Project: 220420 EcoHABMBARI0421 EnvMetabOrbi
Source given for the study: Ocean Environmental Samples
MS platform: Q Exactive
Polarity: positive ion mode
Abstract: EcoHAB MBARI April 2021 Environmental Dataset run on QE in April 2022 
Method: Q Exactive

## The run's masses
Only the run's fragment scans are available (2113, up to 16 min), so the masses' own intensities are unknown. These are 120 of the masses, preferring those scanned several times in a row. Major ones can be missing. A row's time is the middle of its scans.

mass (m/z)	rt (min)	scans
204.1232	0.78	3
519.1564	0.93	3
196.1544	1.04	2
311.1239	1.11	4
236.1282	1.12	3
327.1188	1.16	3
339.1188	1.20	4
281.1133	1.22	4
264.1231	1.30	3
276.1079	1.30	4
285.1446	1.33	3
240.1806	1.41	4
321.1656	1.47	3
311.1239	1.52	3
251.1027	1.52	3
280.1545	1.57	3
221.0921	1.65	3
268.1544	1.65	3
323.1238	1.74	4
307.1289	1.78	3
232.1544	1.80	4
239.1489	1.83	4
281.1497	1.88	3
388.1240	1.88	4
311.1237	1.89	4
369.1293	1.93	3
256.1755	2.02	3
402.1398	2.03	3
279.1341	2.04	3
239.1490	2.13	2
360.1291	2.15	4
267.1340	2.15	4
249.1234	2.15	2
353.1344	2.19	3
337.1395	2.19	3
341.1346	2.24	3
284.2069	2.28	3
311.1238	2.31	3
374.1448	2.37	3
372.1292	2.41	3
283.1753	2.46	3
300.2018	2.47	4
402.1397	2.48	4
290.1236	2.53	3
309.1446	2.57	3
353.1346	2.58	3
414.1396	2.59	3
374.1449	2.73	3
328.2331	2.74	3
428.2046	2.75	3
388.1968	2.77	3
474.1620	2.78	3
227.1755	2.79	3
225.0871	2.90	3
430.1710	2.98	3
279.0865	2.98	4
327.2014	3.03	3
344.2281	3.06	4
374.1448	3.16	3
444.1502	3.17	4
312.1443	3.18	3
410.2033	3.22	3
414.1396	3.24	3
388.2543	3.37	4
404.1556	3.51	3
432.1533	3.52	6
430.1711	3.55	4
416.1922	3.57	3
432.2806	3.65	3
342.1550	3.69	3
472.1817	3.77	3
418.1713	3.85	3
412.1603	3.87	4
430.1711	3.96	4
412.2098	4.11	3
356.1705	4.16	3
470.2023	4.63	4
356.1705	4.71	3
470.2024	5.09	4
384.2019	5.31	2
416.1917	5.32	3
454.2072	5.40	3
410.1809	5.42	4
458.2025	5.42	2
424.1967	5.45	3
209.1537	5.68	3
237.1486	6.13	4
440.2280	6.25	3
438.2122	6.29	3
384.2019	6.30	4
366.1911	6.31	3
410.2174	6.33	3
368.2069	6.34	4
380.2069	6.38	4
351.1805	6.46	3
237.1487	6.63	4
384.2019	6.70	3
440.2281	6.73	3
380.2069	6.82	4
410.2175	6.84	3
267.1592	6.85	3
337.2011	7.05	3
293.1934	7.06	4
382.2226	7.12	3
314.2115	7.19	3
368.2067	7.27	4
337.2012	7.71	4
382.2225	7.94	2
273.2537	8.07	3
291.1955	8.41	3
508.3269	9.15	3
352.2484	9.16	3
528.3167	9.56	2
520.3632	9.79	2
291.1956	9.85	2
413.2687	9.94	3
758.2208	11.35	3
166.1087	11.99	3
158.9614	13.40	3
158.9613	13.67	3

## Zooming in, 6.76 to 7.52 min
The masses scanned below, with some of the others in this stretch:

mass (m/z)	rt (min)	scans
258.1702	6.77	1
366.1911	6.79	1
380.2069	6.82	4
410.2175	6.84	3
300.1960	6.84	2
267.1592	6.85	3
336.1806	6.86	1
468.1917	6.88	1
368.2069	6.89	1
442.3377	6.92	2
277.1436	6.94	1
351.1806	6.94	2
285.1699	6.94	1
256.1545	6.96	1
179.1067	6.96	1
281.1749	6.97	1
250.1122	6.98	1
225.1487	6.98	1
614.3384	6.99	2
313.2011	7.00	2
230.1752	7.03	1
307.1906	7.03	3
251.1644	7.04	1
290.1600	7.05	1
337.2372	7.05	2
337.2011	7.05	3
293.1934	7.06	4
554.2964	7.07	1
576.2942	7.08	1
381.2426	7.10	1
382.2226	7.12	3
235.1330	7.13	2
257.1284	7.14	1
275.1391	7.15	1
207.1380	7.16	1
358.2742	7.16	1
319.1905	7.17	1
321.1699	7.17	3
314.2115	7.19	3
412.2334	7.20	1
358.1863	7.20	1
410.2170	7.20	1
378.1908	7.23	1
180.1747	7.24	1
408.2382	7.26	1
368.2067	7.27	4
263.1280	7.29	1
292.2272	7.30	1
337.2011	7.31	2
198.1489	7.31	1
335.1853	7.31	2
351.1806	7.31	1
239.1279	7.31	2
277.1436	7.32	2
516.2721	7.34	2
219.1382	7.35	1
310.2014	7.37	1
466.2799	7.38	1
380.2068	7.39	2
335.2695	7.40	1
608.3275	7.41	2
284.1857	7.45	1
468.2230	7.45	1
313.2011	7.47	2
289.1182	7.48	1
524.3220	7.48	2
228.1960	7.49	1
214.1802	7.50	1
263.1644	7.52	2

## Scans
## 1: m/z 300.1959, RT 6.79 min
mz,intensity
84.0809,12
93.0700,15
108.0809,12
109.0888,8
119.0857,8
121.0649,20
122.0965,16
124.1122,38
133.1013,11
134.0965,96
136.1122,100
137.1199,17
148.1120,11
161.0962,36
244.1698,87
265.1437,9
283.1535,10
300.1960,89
Ion formula C19H26NO2+; adduct and structure open.
Assigned peaks:
  300.1960 C19H26NO2+ (precursor)
  244.1698 C16H22NO+
  161.0962 C11H13O+
  148.1120 C10H14N+
  136.1122 C9H14N+
  134.0965 C9H12N+
  133.1013 C10H13+
  124.1122 C8H14N+
  122.0965 C8H12N+
  121.0649 C8H9O+
  119.0857 C9H11+
  108.0809 C7H10N+
  93.0700 C7H9+
  84.0809 C5H10N+

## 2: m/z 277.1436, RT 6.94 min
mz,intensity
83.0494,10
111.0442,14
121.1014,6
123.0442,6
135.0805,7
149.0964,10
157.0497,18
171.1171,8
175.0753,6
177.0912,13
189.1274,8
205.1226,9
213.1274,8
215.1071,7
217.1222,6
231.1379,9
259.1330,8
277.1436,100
Ion formula C16H21O4+; adduct and structure open.
Assigned peaks:
  277.1436 C16H21O4+ (precursor)
  259.1330 C16H19O3+
  231.1379 C15H19O2+
  217.1222 C14H17O2+
  215.1071 C14H15O2+
  213.1274 C15H17O+
  205.1226 C13H17O2+
  189.1274 C13H17O+
  177.0912 C11H13O2+
  175.0753 C11H11O2+
  171.1171 C13H15+
  157.0497 C7H9O4+
  149.0964 C10H13O+
  135.0805 C9H11O+
  123.0442 C7H7O2+
  121.1014 C9H13+
  111.0442 C6H7O2+
  83.0494 C5H7O+

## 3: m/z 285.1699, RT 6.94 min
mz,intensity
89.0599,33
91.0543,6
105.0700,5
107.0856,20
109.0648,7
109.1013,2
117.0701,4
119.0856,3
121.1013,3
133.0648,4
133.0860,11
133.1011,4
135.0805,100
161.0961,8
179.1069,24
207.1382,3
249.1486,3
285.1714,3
C15H25O5+; most likely C15H24O5 as [M+H]+. No structure assigned.
Candidates for C15H24O5 [M+H]+, with the chance of each:
  2-[2-[2-[2-(4-methylphenoxy)ethoxy]ethoxy]ethoxy]ethanol, Cc1ccc(OCCOCCOCCOCCO)cc1, p=0.07
  2-[2-[2-[2-(3-methylphenoxy)ethoxy]ethoxy]ethoxy]ethanol, Cc1cccc(OCCOCCOCCOCCO)c1, p=0.03
  something else, p=0.90
Assigned peaks:
  285.1714 C15H25O5+ (precursor)
  179.1069 C11H15O2+
  135.0805 C9H11O+
  133.0860 C6H13O3+
  109.0648 C7H9O+
  107.0856 C8H11+
  105.0700 C8H9+
  91.0543 C7H7+
  89.0599 C4H9O2+

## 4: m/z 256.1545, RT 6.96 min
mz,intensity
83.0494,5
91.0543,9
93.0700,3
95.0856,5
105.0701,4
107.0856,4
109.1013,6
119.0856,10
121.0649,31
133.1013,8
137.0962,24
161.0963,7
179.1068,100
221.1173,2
Ion formula C13H22NO4+; adduct and structure open.
Assigned peaks:
  179.1068 C11H15O2+
  161.0963 C11H13O+
  137.0962 C9H13O+
  133.1013 C10H13+
  121.0649 C8H9O+
  119.0856 C9H11+
  109.1013 C8H13+
  107.0856 C8H11+
  105.0701 C8H9+
  95.0856 C7H11+
  91.0543 C7H7+
  83.0494 C5H7O+

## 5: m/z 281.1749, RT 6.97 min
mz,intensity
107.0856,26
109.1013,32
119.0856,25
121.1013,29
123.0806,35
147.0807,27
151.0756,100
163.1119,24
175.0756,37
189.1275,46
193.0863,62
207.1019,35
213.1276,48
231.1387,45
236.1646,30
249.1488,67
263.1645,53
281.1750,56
Ion formula C16H25O4+; adduct and structure open.
Assigned peaks:
  281.1750 C16H25O4+ (precursor)
  263.1645 C16H23O3+
  249.1488 C15H21O3+
  231.1387 C15H19O2+
  213.1276 C15H17O+
  207.1019 C12H15O3+
  193.0863 C11H13O3+
  189.1275 C13H17O+
  163.1119 C11H15O+
  151.0756 C9H11O2+
  147.0807 C10H11O+
  123.0806 C8H11O+
  121.1013 C9H13+
  119.0856 C9H11+
  109.1013 C8H13+
  107.0856 C8H11+

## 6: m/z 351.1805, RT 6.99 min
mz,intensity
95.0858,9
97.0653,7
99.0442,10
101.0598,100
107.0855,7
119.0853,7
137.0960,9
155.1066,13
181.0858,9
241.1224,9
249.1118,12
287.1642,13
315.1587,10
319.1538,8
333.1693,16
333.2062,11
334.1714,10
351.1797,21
C19H27O6+; most likely C19H26O6 as [M+H]+. No structure assigned.
Assigned peaks:
  351.1797 C19H27O6+ (precursor)
  333.1693 C19H25O5+
  319.1538 C18H23O5+
  315.1587 C19H23O4+
  287.1642 C18H23O3+
  249.1118 C14H17O4+
  241.1224 C16H17O2+
  181.0858 C10H13O3+
  155.1066 C9H15O2+
  137.0960 C9H13O+
  119.0853 C9H11+
  107.0855 C8H11+
  101.0598 C5H9O2+
  99.0442 C5H7O2+
  97.0653 C6H9O+
  95.0858 C7H11+

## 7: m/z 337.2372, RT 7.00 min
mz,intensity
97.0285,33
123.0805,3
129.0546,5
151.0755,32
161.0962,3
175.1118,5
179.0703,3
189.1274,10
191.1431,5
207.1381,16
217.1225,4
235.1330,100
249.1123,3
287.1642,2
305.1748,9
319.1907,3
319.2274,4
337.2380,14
Ion formula C20H33O4+; adduct and structure open.
Assigned peaks:
  337.2380 C20H33O4+ (precursor)
  319.2274 C20H31O3+
  235.1330 C14H19O3+
  207.1381 C13H19O2+
  191.1431 C13H19O+
  189.1274 C13H17O+
  175.1118 C12H15O+
  151.0755 C9H11O2+
  129.0546 C6H9O3+
  97.0285 C5H5O2+

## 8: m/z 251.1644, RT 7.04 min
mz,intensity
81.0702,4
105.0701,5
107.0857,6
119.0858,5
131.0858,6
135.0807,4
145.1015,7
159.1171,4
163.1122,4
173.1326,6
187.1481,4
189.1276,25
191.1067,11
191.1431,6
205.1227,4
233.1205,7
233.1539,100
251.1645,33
C15H23O3+; most likely C15H22O3 as [M+H]+. No structure assigned.
Assigned peaks:
  251.1645 C15H23O3+ (precursor)
  233.1539 C15H21O2+
  205.1227 C13H17O2+
  191.1431 C13H19O+
  191.1067 C12H15O2+
  189.1276 C13H17O+
  187.1481 C14H19+
  173.1326 C13H17+
  163.1122 C11H15O+
  159.1171 C12H15+
  145.1015 C11H13+
  135.0807 C9H11O+
  131.0858 C10H11+
  119.0858 C9H11+
  107.0857 C8H11+
  105.0701 C8H9+
  81.0702 C6H9+

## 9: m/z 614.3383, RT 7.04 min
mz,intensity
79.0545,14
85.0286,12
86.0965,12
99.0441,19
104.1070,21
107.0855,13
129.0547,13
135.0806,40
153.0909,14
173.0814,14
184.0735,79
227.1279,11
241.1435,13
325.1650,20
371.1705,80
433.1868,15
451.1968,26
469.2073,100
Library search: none. Formula: undetermined. Small ions: 173.0814 C8H13O4+, 135.0806 C9H11O+, 129.0547 C6H9O3+, 107.0855 C8H11+, 104.1070 C5H14NO+, 99.0441 C5H7O2+, 86.0965 C5H12N+, 85.0286 C4H5O2+, 79.0545 C6H7+. Often a marker: 104.1070 (choline); isomers are possible.

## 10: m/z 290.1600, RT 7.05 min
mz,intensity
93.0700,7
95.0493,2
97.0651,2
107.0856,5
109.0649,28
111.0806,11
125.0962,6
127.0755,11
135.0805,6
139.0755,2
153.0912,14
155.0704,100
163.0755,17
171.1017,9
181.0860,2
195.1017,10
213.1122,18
Ion formula C13H24NO6+; adduct and structure open.
Assigned peaks:
  213.1122 C11H17O4+
  195.1017 C11H15O3+
  171.1017 C9H15O3+
  163.0755 C10H11O2+
  155.0704 C8H11O3+
  153.0912 C9H13O2+
  135.0805 C9H11O+
  127.0755 C7H11O2+
  125.0962 C8H13O+
  111.0806 C7H11O+
  109.0649 C7H9O+
  107.0856 C8H11+
  93.0700 C7H9+

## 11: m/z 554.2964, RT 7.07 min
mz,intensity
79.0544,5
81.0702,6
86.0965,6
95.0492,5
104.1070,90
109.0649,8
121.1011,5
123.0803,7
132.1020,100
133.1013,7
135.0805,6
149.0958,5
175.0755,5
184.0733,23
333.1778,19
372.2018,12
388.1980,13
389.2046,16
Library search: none. Tentative formulas, best first: C28H44NO10+ 0.78. Assuming C28H44NO10+: assigned ions: 388.1980 C18H30NO8+, 372.2018 C18H30NO7+, 175.0755 C11H11O2+, 149.0958 C10H13O+, 135.0805 C9H11O+, 133.1013 C10H13+, 123.0803 C8H11O+, 121.1011 C9H13+, 109.0649 C7H9O+, 95.0492 C6H7O+, 81.0702 C6H9+, 79.0544 C6H7+.

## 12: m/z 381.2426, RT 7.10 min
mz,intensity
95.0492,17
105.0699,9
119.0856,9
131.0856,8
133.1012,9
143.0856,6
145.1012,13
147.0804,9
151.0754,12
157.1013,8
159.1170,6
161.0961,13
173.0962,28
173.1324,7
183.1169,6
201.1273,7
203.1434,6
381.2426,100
Ion formula C25H33O3+; adduct and structure open.
Assigned peaks:
  381.2426 C25H33O3+ (precursor)
  203.1434 C14H19O+
  201.1273 C14H17O+
  183.1169 C14H15+
  173.1324 C13H17+
  173.0962 C12H13O+
  161.0961 C11H13O+
  159.1170 C12H15+
  157.1013 C12H13+
  151.0754 C9H11O2+
  147.0804 C10H11O+
  145.1012 C11H13+
  143.0856 C11H11+
  133.1012 C10H13+
  131.0856 C10H11+
  119.0856 C9H11+
  105.0699 C8H9+
  95.0492 C6H7O+

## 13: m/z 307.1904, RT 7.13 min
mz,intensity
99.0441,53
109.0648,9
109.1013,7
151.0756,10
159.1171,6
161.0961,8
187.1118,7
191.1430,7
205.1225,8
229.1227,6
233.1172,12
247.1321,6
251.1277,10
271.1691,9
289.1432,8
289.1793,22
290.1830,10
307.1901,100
Ion formula C18H27O4+; adduct and structure open.
Assigned peaks:
  307.1901 C18H27O4+ (precursor)
  289.1793 C18H25O3+
  271.1691 C18H23O2+
  251.1277 C14H19O4+
  247.1321 C15H19O3+
  233.1172 C14H17O3+
  229.1227 C15H17O2+
  205.1225 C13H17O2+
  191.1430 C13H19O+
  187.1118 C13H15O+
  161.0961 C11H13O+
  159.1171 C12H15+
  151.0756 C9H11O2+
  109.1013 C8H13+
  109.0648 C7H9O+
  99.0441 C5H7O2+

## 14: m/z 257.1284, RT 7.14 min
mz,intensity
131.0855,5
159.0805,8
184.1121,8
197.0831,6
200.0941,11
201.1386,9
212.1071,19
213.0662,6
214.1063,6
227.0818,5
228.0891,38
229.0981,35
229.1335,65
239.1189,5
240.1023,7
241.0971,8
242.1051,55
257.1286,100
Ion formula C15H17N2O2+; adduct and structure open.
Assigned peaks:
  257.1286 C15H17N2O2+ (precursor)
  242.1051 C14H14N2O2+•
  241.0971 C14H13N2O2+
  240.1023 C15H14NO2+
  239.1189 C15H15N2O+
  229.1335 C14H17N2O+
  229.0981 C13H13N2O2+
  228.0891 C13H12N2O2+•
  227.0818 C13H11N2O2+
  213.0662 C12H9N2O2+
  212.1071 C14H14NO+
  201.1386 C13H17N2+
  200.0941 C12H12N2O+•
  184.1121 C13H14N+
  159.0805 C11H11O+
  131.0855 C10H11+

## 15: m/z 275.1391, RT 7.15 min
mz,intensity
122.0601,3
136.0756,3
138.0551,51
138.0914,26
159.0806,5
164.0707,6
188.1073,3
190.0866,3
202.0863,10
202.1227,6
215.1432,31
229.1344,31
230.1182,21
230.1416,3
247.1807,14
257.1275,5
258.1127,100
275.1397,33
C15H19N2O3+; most likely C15H18N2O3 as [M+H]+. No structure assigned.
Assigned peaks:
  275.1397 C15H19N2O3+ (precursor)
  258.1127 C15H16NO3+
  230.1182 C14H16NO2+
  229.1344 C14H17N2O+
  202.1227 C13H16NO+
  202.0863 C12H12NO2+
  164.0707 C9H10NO2+
  159.0806 C11H11O+
  138.0914 C8H12NO+
  138.0551 C7H8NO2+

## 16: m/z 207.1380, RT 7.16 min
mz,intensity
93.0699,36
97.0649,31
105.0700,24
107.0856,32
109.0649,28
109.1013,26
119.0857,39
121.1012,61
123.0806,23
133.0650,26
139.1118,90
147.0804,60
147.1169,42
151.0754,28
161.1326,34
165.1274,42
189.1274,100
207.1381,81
Ion formula C13H19O2+; adduct and structure open.
Assigned peaks:
  207.1381 C13H19O2+ (precursor)
  189.1274 C13H17O+
  165.1274 C11H17O+
  161.1326 C12H17+
  151.0754 C9H11O2+
  147.1169 C11H15+
  147.0804 C10H11O+
  139.1118 C9H15O+
  133.0650 C9H9O+
  123.0806 C8H11O+
  121.1012 C9H13+
  119.0857 C9H11+
  109.1013 C8H13+
  109.0649 C7H9O+
  107.0856 C8H11+
  105.0700 C8H9+
  97.0649 C6H9O+
  93.0699 C7H9+

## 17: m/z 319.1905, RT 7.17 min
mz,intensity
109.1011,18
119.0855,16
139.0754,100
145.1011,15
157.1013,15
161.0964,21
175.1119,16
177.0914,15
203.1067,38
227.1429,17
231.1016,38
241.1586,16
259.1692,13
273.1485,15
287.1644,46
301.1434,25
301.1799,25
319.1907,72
Ion formula C19H27O4+; adduct and structure open.
Assigned peaks:
  319.1907 C19H27O4+ (precursor)
  301.1799 C19H25O3+
  287.1644 C18H23O3+
  273.1485 C17H21O3+
  259.1692 C17H23O2+
  241.1586 C17H21O+
  231.1016 C14H15O3+
  227.1429 C16H19O+
  203.1067 C13H15O2+
  177.0914 C11H13O2+
  175.1119 C12H15O+
  161.0964 C11H13O+
  157.1013 C12H13+
  145.1011 C11H13+
  139.0754 C8H11O2+
  119.0855 C9H11+
  109.1011 C8H13+

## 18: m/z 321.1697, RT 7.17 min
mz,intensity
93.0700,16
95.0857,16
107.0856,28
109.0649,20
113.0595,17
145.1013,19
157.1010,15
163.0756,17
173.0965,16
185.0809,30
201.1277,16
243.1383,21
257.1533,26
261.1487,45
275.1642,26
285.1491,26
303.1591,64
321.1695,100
C18H25O5+; most likely C18H24O5 as [M+H]+. No structure assigned.
Assigned peaks:
  321.1695 C18H25O5+ (precursor)
  303.1591 C18H23O4+
  285.1491 C18H21O3+
  275.1642 C17H23O3+
  261.1487 C16H21O3+
  257.1533 C17H21O2+
  243.1383 C16H19O2+
  201.1277 C14H17O+
  185.0809 C9H13O4+
  173.0965 C12H13O+
  163.0756 C10H11O2+
  157.1010 C12H13+
  145.1013 C11H13+
  113.0595 C6H9O2+
  109.0649 C7H9O+
  107.0856 C8H11+
  95.0857 C7H11+
  93.0700 C7H9+

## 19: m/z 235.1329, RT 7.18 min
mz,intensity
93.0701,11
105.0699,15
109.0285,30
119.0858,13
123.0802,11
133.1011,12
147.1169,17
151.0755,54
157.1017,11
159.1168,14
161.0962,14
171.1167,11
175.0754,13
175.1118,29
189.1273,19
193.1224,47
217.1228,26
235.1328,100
Ion formula C14H19O3+; adduct and structure open.
Assigned peaks:
  235.1328 C14H19O3+ (precursor)
  217.1228 C14H17O2+
  193.1224 C12H17O2+
  189.1273 C13H17O+
  175.1118 C12H15O+
  175.0754 C11H11O2+
  171.1167 C13H15+
  161.0962 C11H13O+
  159.1168 C12H15+
  157.1017 C12H13+
  151.0755 C9H11O2+
  147.1169 C11H15+
  133.1011 C10H13+
  123.0802 C8H11O+
  119.0858 C9H11+
  109.0285 C6H5O2+
  105.0699 C8H9+
  93.0701 C7H9+

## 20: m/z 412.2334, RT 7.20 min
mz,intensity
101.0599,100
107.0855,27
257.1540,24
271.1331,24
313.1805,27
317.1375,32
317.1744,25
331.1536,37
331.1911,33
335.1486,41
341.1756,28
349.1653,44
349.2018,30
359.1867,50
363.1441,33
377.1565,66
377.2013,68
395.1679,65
C21H34NO7+; most likely C21H30O7 as [M+NH4]+. No structure assigned.
Assigned peaks:
  349.2018 C20H29O5+
  349.1653 C19H25O6+
  341.1756 C21H25O4+
  335.1486 C18H23O6+
  331.1911 C20H27O4+
  331.1536 C19H23O5+
  317.1744 C19H25O4+
  313.1805 C20H25O3+
  107.0855 C8H11+
  101.0599 C5H9O2+

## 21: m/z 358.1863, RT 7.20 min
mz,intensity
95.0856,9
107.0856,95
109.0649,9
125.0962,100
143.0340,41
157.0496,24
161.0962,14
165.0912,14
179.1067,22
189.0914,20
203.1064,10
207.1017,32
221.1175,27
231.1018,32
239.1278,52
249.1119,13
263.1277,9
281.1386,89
C17H28NO7+; most likely C17H24O7 as [M+NH4]+. No structure assigned.
Assigned peaks:
  281.1386 C15H21O5+
  263.1277 C15H19O4+
  249.1119 C14H17O4+
  239.1278 C13H19O4+
  231.1018 C14H15O3+
  221.1175 C13H17O3+
  207.1017 C12H15O3+
  189.0914 C12H13O2+
  179.1067 C11H15O2+
  165.0912 C10H13O2+
  161.0962 C11H13O+
  157.0496 C7H9O4+
  143.0340 C6H7O4+
  125.0962 C8H13O+
  109.0649 C7H9O+
  107.0856 C8H11+
  95.0856 C7H11+

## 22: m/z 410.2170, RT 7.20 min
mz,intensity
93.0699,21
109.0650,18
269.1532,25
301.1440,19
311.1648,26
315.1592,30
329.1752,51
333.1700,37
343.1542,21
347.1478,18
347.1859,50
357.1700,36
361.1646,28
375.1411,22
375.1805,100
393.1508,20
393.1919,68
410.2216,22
C21H32NO7+; most likely C21H28O7 as [M+NH4]+. No structure assigned.
Assigned peaks:
  410.2216 C21H32NO7+ (precursor)
  393.1919 C21H29O7+
  375.1805 C21H27O6+
  361.1646 C20H25O6+
  357.1700 C21H25O5+
  347.1859 C20H27O5+
  343.1542 C20H23O5+
  333.1700 C19H25O5+
  329.1752 C20H25O4+
  315.1592 C19H23O4+
  311.1648 C20H23O3+
  301.1440 C18H21O4+
  269.1532 C18H21O2+
  109.0650 C7H9O+
  93.0699 C7H9+

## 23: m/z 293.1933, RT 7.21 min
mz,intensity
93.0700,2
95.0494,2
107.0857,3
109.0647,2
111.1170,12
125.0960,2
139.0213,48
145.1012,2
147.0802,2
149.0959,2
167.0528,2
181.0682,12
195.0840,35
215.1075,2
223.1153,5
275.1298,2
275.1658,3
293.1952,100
Ion formula C18H29OS+; adduct and structure open.
Assigned peaks:
  293.1952 C18H29OS+ (precursor)
  223.1153 C13H19OS+
  195.0840 C11H15OS+
  181.0682 C10H13OS+
  167.0528 C9H11OS+
  149.0959 C10H13O+
  145.1012 C11H13+
  139.0213 C7H7OS+
  111.1170 C8H15+
  107.0857 C8H11+
  95.0494 C6H7O+

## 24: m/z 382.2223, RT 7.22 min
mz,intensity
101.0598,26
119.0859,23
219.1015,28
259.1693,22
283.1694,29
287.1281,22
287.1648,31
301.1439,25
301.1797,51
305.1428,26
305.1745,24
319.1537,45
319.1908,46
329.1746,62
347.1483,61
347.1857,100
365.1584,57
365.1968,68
C20H32NO6+; most likely C20H28O6 as [M+NH4]+. No structure assigned.
Assigned peaks:
  365.1968 C20H29O6+
  347.1857 C20H27O5+
  329.1746 C20H25O4+
  319.1908 C19H27O4+
  319.1537 C18H23O5+
  305.1745 C18H25O4+
  301.1797 C19H25O3+
  301.1439 C18H21O4+
  287.1648 C18H23O3+
  287.1281 C17H19O4+
  283.1694 C19H23O2+
  259.1693 C17H23O2+
  219.1015 C13H15O3+
  119.0859 C9H11+
  101.0598 C5H9O2+

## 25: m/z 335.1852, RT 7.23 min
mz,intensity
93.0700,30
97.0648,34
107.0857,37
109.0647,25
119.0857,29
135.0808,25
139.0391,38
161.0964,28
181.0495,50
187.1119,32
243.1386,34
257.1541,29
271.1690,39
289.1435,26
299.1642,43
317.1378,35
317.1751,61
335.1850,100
Ion formula C19H27O5+; adduct and structure open.
Assigned peaks:
  335.1850 C19H27O5+ (precursor)
  317.1751 C19H25O4+
  299.1642 C19H23O3+
  289.1435 C17H21O4+
  271.1690 C18H23O2+
  257.1541 C17H21O2+
  243.1386 C16H19O2+
  187.1119 C13H15O+
  181.0495 C9H9O4+
  161.0964 C11H13O+
  139.0391 C7H7O3+
  135.0808 C9H11O+
  119.0857 C9H11+
  109.0647 C7H9O+
  107.0857 C8H11+
  97.0648 C6H9O+
  93.0700 C7H9+

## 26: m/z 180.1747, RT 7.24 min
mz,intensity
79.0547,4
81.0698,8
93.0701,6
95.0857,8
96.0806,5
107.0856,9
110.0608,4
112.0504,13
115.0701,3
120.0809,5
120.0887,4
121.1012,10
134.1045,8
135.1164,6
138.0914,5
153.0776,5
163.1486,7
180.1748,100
Ion formula C12H22N+; adduct and structure open.
Assigned peaks:
  180.1748 C12H22N+ (precursor)
  163.1486 C12H19+
  135.1164 C10H15+
  121.1012 C9H13+
  107.0856 C8H11+
  96.0806 C6H10N+
  95.0857 C7H11+
  93.0701 C7H9+
  81.0698 C6H9+
  79.0547 C6H7+

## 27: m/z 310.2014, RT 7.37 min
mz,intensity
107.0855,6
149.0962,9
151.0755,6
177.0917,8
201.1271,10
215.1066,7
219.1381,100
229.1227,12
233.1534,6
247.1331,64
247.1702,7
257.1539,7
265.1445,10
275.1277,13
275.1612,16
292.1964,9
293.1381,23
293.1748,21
C17H28NO4+; most likely C17H24O4 as [M+NH4]+. No structure assigned.
Assigned peaks:
  293.1748 C17H25O4+
  265.1445 C15H21O4+
  257.1539 C17H21O2+
  247.1702 C16H23O2+
  247.1331 C15H19O3+
  233.1534 C15H21O2+
  229.1227 C15H17O2+
  219.1381 C14H19O2+
  215.1066 C14H15O2+
  201.1271 C14H17O+
  177.0917 C11H13O2+
  151.0755 C9H11O2+
  149.0962 C10H13O+
  107.0855 C8H11+

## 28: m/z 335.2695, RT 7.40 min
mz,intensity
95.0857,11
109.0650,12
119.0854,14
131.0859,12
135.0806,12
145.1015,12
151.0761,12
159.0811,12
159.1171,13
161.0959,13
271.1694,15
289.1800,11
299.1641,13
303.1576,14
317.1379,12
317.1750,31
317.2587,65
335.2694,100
Ion formula C20H35N2O2+; adduct and structure open.
Assigned peaks:
  335.2694 C20H35N2O2+ (precursor)
  317.2587 C20H33N2O+
  161.0959 C11H13O+
  159.1171 C12H15+
  159.0811 C11H11O+
  151.0761 C9H11O2+
  145.1015 C11H13+
  135.0806 C9H11O+
  131.0859 C10H11+
  119.0854 C9H11+
  109.0650 C7H9O+
  95.0857 C7H11+

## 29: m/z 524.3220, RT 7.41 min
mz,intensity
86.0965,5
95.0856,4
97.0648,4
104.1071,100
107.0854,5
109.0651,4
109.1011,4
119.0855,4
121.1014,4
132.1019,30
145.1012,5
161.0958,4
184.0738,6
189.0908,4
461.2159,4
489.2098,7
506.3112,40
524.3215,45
Ion formula probably C28H46NO8+.
Assigned peaks:
  524.3215 C28H46NO8+ (precursor)
  506.3112 C28H44NO7+
  161.0958 C11H13O+
  145.1012 C11H13+
  132.1019 C6H14NO2+
  121.1014 C9H13+
  119.0855 C9H11+
  109.1011 C8H13+
  109.0651 C7H9O+
  107.0854 C8H11+
  104.1071 C5H14NO+
  97.0648 C6H9O+
  86.0965 C5H12N+

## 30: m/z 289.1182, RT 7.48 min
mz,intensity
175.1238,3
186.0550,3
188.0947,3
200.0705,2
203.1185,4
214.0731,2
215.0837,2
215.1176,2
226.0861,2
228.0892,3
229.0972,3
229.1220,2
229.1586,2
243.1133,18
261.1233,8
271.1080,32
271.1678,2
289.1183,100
C15H17N2O4+; most likely C15H16N2O4 as [M+H]+. No structure assigned.
Assigned peaks:
  289.1183 C15H17N2O4+ (precursor)
  271.1080 C15H15N2O3+
  261.1233 C14H17N2O3+
  243.1133 C14H15N2O2+
  229.0972 C13H13N2O2+
  226.0861 C14H12NO2+
  215.1176 C13H15N2O+
  203.1185 C12H15N2O+
  200.0705 C12H10NO2+
  188.0947 C11H12N2O+•
  186.0550 C11H8NO2+
  175.1238 C11H15N2+

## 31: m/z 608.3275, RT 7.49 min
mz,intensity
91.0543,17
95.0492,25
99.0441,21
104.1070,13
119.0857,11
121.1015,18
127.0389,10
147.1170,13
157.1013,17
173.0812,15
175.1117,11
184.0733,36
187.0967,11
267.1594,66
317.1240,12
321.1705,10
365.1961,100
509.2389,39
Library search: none. Formula: undetermined. Small ions: 173.0812 C8H13O4+, 157.1013 C12H13+, 147.1170 C11H15+, 127.0389 C6H7O3+, 121.1015 C9H13+, 119.0857 C9H11+, 104.1070 C5H14NO+, 99.0441 C5H7O2+, 95.0492 C6H7O+, 91.0543 C7H7+. Often a marker: 91.0543 (benzyl or tropylium); isomers are possible.

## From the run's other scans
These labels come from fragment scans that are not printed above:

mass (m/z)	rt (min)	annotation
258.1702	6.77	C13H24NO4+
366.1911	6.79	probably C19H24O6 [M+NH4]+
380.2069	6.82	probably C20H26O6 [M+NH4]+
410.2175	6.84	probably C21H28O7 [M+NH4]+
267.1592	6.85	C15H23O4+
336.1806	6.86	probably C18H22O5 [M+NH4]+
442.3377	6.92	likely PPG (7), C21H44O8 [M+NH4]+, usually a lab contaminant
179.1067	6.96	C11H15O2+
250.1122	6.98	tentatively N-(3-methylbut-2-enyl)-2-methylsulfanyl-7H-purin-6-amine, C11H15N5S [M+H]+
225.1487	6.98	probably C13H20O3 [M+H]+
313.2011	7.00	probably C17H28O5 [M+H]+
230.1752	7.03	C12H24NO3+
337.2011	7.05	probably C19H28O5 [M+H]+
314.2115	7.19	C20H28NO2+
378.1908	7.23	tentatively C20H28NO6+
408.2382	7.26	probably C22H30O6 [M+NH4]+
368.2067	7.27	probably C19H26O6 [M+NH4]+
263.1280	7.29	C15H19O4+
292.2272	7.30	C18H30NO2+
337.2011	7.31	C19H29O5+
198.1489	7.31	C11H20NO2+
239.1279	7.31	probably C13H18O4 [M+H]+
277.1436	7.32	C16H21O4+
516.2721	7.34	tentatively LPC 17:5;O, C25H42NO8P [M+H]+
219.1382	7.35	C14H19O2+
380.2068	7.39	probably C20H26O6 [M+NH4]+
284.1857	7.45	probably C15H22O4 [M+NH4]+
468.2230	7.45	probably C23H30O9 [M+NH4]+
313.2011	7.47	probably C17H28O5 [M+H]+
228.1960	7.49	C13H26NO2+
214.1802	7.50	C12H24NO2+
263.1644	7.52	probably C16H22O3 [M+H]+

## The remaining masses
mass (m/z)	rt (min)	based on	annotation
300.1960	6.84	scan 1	C19H26NO2+
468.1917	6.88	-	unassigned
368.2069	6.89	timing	probably [M+NH4]+ of the molecule that gives 351.1806 (C19H26O6)
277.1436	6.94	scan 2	C16H21O4+
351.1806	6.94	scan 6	probably C19H26O6 [M+H]+
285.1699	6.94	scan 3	probably C15H24O5 [M+H]+
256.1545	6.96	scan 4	C13H22NO4+
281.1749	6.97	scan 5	C16H25O4+
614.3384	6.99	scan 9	unassigned
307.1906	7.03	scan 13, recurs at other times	C18H27O4+ (perhaps background, or a peak's tail)
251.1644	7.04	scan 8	probably C15H22O3 [M+H]+
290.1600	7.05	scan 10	C13H24NO6+
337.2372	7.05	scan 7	C20H33O4+
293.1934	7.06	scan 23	C18H29OS+
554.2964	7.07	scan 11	unassigned
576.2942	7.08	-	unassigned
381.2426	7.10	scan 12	C25H33O3+
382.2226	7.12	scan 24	probably C20H28O6 [M+NH4]+
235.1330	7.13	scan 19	C14H19O3+
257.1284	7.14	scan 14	C15H17N2O2+
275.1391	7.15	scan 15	probably C15H18N2O3 [M+H]+
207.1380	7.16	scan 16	C13H19O2+
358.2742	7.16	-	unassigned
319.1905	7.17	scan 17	C19H27O4+
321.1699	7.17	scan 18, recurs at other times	probably C18H24O5 [M+H]+ (perhaps background, or a peak's tail)
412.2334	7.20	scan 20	probably C21H30O7 [M+NH4]+
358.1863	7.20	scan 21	probably C17H24O7 [M+NH4]+
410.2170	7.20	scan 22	probably C21H28O7 [M+NH4]+
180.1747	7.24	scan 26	C12H22N+
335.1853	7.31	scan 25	C19H27O5+
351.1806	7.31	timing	probably [M+H]+ of the molecule that gives 368.2067 (C19H26O6)
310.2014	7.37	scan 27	probably C17H24O4 [M+NH4]+
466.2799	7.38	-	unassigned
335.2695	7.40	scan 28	C20H35N2O2+
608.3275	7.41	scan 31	unassigned
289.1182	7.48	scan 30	probably C15H16N2O4 [M+H]+
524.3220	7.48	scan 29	tentatively C28H46NO8+

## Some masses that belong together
- At 6.94 min, 2 masses probably come from one molecule, C19H26O6: 351.1806 [M+H]+ and 368.2069 [M+NH4]+.
- At 7.27 min, 2 masses probably come from one molecule, C19H26O6: 368.2067 [M+NH4]+ and 351.1806 [M+H]+.